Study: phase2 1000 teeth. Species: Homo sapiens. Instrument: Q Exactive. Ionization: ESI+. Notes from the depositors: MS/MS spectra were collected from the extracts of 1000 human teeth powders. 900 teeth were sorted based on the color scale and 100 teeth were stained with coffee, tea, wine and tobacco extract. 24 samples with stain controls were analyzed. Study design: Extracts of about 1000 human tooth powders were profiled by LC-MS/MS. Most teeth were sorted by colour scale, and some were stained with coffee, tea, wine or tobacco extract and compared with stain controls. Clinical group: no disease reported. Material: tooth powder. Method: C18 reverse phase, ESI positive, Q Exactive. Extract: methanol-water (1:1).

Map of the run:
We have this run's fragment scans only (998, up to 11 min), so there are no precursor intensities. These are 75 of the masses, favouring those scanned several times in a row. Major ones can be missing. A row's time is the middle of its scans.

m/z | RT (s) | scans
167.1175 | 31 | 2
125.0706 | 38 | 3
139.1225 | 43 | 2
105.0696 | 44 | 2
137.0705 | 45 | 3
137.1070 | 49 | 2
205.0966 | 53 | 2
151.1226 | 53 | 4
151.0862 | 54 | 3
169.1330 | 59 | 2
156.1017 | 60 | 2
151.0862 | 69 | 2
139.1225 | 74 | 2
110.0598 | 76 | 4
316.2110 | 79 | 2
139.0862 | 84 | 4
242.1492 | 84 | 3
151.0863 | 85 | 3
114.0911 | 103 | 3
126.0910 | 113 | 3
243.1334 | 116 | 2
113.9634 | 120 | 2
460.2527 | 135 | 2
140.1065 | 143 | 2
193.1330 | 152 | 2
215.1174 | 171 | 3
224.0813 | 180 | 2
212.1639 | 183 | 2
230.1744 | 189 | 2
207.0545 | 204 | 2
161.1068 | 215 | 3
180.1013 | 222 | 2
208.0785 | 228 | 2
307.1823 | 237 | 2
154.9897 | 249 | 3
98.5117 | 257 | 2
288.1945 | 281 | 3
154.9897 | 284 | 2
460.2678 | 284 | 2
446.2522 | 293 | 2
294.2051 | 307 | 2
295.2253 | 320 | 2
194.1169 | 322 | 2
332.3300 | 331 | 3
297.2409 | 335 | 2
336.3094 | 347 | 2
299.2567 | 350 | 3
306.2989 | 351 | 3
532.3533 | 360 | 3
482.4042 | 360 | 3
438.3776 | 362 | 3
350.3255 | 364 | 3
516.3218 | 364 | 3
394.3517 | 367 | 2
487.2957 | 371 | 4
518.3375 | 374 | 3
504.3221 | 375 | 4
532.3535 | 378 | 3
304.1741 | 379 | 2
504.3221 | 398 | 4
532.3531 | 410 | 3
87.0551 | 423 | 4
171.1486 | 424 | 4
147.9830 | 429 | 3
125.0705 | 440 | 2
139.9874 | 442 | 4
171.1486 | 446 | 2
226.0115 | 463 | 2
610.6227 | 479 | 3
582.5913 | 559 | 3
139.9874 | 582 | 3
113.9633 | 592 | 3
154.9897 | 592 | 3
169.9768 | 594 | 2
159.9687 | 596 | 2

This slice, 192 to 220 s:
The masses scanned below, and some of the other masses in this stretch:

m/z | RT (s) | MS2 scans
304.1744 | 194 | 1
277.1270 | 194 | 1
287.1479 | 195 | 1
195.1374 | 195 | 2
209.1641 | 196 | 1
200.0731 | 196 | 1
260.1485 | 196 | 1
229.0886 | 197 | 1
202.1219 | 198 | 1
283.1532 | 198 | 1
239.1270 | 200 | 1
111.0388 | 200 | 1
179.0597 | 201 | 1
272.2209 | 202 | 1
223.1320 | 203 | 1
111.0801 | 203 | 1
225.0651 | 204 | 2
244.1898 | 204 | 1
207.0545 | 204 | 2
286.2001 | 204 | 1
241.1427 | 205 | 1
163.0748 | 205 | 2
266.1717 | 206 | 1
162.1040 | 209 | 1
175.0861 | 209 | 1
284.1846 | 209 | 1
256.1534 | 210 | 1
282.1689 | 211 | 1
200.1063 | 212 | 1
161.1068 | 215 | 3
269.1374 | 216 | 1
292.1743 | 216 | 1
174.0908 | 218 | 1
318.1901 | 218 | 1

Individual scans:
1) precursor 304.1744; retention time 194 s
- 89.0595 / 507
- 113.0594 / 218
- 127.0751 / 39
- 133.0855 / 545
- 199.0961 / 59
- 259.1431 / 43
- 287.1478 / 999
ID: Ion formula C14H26NO6+; adduct and structure open.
Peak assignments: 89.0595 C4H9O2+; 113.0594 C6H9O2+; 133.0855 C6H13O3+; 199.0961 C10H15O4+; 287.1478 C14H23O6+ loss of NH3

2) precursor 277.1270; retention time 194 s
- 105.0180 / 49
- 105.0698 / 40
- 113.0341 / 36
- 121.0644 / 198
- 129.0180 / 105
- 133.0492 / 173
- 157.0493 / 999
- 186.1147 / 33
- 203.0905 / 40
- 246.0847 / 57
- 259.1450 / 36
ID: Likely Triethyl citrate, CCOC(=O)CC(O)(CC(=O)OCC)C(=O)OCC (C12H20O7, [M+H]+). Likely class: Carboxylic acids and derivatives.
Peak assignments: 105.0180 C3H5O4+; 121.0644 C8H9O+; 129.0180 C5H5O4+; 133.0492 C5H9O4+; 157.0493 C7H9O4+; 203.0905 C9H15O5+ loss of C3H6O2
Possible structures for C12H20O7 [M+H]+ (probability): 0.79 Triethyl citrate, CCOC(=O)CC(O)(CC(=O)OCC)C(=O)OCC; 0.04 diethyl 3-hydroxy-3-(2-methoxyacetyl)pentanedioate, CCOC(=O)CC(O)(CC(=O)OCC)C(=O)COC; 0.17 other

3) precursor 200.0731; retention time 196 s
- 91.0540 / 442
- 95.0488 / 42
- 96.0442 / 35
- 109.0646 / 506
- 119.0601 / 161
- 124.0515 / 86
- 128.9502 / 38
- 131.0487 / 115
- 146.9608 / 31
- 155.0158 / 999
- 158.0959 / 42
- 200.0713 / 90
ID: Ion formula C9H14NO2S+; adduct and structure open. Likely class: Benzene and substituted derivatives.
Peak assignments: 91.0540 C7H7+; 95.0488 C6H7O+; 109.0646 C7H9O+ loss of C2H5NOS; 131.0487 C9H7O+; 155.0158 C7H7O2S+ loss of C2H7N; 200.0713 precursor

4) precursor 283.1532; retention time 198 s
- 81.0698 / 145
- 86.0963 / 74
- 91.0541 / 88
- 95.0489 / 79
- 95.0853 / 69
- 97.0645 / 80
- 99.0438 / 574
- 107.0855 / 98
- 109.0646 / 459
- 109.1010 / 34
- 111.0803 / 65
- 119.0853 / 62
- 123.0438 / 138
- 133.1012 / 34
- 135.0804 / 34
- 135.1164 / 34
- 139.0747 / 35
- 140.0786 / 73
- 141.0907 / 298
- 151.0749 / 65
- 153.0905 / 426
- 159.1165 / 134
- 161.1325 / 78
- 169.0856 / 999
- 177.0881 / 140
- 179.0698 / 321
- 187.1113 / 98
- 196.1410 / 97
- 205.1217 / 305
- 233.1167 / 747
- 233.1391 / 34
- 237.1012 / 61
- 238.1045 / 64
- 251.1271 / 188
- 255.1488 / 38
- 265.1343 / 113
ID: Mass differences fit CH4O to 251.1271. Tentative formulas, best first: C15H23O5+, score 0.70. Assuming C15H23O5+: fragment formulas: 251.1271 C14H19O4+, 233.1167 C14H17O3+, 205.1217 C13H17O2+, 187.1113 C13H15O+, 179.0698 C10H11O3+, 169.0856 C9H13O3+, 161.1325 C12H17+, 159.1165 C12H15+, 153.0905 C9H13O2+, 151.0749 C9H11O2+, 141.0907 C8H13O2+, 123.0438 C7H7O2+, 119.0853 C9H11+, 111.0803 C7H11O+, 109.0646 C7H9O+, 107.0855 C8H11+, 99.0438 C5H7O2+, 97.0645 C6H9O+, 95.0853 C7H11+, 95.0489 C6H7O+, 91.0541 C7H7+, 81.0698 C6H9+. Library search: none.

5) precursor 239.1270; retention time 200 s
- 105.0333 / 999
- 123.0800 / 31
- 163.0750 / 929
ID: Likely formula C13H18O4 ([M+H]+, ion C13H19O4+). Likely class: Benzene and substituted derivatives.
Peak assignments: 105.0333 C7H5O+; 163.0750 C10H11O2+ loss of C3H8O2

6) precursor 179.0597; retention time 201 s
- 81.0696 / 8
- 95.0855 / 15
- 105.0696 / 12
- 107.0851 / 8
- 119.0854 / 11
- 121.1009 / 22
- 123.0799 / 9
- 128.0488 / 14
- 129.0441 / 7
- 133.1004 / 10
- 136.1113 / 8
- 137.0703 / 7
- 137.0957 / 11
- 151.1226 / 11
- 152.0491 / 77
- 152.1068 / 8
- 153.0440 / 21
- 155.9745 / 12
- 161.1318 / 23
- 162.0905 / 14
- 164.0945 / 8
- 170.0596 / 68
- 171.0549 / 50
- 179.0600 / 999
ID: Best ion formula, uncertain: C12H7N2+. May be an in-source fragment.

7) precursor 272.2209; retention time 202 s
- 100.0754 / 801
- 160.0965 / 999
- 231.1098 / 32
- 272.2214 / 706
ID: Likely formula C15H29NO3 ([M+H]+, ion C15H30NO3+).
Peak assignments: 100.0754 C5H10NO+; 160.0965 C7H14NO3+; 272.2214 precursor

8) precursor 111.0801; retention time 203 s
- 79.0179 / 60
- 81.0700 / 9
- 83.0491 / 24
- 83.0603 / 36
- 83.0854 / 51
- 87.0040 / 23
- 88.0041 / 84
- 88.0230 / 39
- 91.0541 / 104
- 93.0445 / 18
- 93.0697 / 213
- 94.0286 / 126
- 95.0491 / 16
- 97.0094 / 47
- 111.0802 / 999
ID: Likely formula C7H10O ([M+H]+, ion C7H11O+).

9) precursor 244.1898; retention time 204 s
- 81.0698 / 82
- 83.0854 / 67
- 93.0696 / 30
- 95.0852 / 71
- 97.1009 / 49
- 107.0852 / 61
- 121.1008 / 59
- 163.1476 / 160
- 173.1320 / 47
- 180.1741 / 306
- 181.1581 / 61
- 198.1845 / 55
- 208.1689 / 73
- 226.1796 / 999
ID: Likely formula C13H25NO3 ([M+H]+, ion C13H26NO3+). Likely class: Fatty Acyls.
Peak assignments: 81.0698 C6H9+; 83.0854 C6H11+; 95.0852 C7H11+; 97.1009 C7H13+; 107.0852 C8H11+; 121.1008 C9H13+; 163.1476 C12H19+; 173.1320 C13H17+; 180.1741 C12H22N+ loss of CH2O2 + H2O; 181.1581 C12H21O+ loss of CH5NO2; 198.1845 C12H24NO+ loss of CH2O2; 208.1689 C13H22NO+ loss of 2 H2O; 226.1796 C13H24NO2+ loss of H2O
Possible structures for C13H25NO3 [M+H]+ (probability): 0.21 13-amino-13-oxotridecanoic acid, NC(=O)CCCCCCCCCCCC(=O)O (in silico); 0.79 other

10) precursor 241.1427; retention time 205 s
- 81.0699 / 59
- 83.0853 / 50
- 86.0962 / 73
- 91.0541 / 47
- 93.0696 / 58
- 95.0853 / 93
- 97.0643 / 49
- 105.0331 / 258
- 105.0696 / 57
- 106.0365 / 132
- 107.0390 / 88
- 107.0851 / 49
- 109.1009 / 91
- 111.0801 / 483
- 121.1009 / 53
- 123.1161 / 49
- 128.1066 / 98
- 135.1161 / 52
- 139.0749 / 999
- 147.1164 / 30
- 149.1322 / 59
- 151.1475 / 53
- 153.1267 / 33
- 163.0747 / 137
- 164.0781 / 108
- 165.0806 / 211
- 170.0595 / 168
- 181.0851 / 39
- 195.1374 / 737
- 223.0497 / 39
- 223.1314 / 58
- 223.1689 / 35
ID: Mass differences fit CH2O2 to 195.1374. Tentative formulas, best first: C13H21O4+, score 0.89. If right, neutral C13H20O4, [M+H]+. Assuming C13H21O4+: fragment formulas: 223.1314 C13H19O3+, 195.1374 C12H19O2+, 163.0747 C10H11O2+, 151.1475 C11H19+, 149.1322 C11H17+, 139.0749 C8H11O2+, 135.1161 C10H15+, 123.1161 C9H15+, 121.1009 C9H13+, 111.0801 C7H11O+, 109.1009 C8H13+, 107.0851 C8H11+, 105.0696 C8H9+, 105.0331 C7H5O+, 97.0643 C6H9O+, 95.0853 C7H11+, 93.0696 C7H9+, 91.0541 C7H7+, 83.0853 C6H11+, 81.0699 C6H9+. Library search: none.

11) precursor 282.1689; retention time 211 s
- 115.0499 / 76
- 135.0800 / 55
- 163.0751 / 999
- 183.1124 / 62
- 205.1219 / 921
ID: Likely formula C15H20O4 ([M+NH4]+, ion C15H24NO4+).
Peak assignments: 135.0800 C9H11O+; 163.0751 C10H11O2+; 205.1219 C13H17O2+ loss of C2H7NO2

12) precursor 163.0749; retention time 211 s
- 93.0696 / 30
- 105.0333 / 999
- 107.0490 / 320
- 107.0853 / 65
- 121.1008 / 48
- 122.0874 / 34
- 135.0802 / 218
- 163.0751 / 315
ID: Ion formula C10H11O2+; adduct and structure open.
Peak assignments: 105.0333 C7H5O+ loss of C3H6O; 107.0490 C7H7O+ loss of C3H4O; 107.0853 C8H11+ loss of C2O2; 135.0802 C9H11O+ loss of CO; 163.0751 precursor

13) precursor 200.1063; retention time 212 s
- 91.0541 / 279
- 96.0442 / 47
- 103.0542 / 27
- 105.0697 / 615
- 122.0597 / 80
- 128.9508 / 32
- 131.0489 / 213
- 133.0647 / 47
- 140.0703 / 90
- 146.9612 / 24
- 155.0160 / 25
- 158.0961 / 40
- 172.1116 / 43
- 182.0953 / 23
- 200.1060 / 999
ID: Ion formula C13H14NO+; adduct and structure open.
Peak assignments: 91.0541 C7H7+; 96.0442 C5H6NO+; 103.0542 C8H7+ loss of C5H7NO; 105.0697 C8H9+ loss of C5H5NO; 122.0597 C7H8NO+ loss of C6H6; 131.0489 C9H7O+ loss of C4H7N; 133.0647 C9H9O+ loss of C4H5N; 158.0961 C11H12N+ loss of C2H2O; 172.1116 C12H14N+ loss of CO; 200.1060 precursor

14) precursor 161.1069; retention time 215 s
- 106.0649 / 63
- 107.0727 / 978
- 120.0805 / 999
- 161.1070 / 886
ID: Ion formula C10H13N2+; adduct and structure open. Likely class: Organonitrogen compounds.
Peak assignments: 106.0649 C7H8N+ loss of C3H5N; 107.0727 C7H9N+•; 120.0805 C8H10N+ loss of C2H3N; 161.1070 precursor

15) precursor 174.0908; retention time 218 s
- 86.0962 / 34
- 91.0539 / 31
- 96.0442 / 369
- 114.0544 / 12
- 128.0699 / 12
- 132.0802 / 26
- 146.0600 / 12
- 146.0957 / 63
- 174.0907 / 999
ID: Ion formula C11H12NO+; adduct and structure open.
Peak assignments: 91.0539 C7H7+ loss of C4H5NO; 96.0442 C5H6NO+ loss of C6H6; 132.0802 C9H10N+ loss of C2H2O; 146.0957 C10H12N+ loss of CO; 174.0907 precursor

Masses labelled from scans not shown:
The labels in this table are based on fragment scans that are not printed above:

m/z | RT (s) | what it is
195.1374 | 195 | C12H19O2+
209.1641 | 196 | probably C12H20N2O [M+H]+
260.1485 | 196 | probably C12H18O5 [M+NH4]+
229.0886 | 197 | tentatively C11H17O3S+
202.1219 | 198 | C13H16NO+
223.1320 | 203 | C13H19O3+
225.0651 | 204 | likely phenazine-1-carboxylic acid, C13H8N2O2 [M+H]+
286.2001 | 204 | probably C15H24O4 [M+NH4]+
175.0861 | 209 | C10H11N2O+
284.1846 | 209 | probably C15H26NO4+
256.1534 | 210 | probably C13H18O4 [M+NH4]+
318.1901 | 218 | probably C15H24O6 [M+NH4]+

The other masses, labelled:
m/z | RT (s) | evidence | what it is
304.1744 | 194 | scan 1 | C14H26NO6+
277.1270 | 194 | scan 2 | likely Triethyl citrate, C12H20O7 [M+H]+, usually a lab contaminant
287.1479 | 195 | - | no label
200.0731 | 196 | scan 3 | C9H14NO2S+
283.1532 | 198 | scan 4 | no label
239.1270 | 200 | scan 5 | probably C13H18O4 [M+H]+
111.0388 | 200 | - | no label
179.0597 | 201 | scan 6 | tentatively C12H7N2+
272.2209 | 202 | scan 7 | probably C15H29NO3 [M+H]+
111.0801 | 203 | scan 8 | probably C7H10O [M+H]+
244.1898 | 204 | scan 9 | probably C13H25NO3 [M+H]+
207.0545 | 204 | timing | probably [M+H-H2O]+ of the molecule that gives 225.0651 (likely phenazine-1-carboxylic acid)
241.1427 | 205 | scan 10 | no label
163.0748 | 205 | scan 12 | C10H11O2+
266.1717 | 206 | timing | probably [M+Na]+ of the molecule that gives 244.1898 (C13H25NO3)
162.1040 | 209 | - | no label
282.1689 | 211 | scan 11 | probably C15H20O4 [M+NH4]+
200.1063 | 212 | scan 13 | C13H14NO+
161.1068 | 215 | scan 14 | C10H13N2+
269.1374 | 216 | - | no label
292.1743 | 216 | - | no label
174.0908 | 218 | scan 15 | C11H12NO+

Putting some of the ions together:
- At 204 s, 2 masses probably come from one molecule, likely phenazine-1-carboxylic acid (C13H8N2O2): 225.0651 [M+H]+ and 207.0545 [M+H-H2O]+.
- At 204 s, 2 masses probably come from one molecule, C13H25NO3: 244.1898 [M+H]+ and 266.1717 [M+Na]+.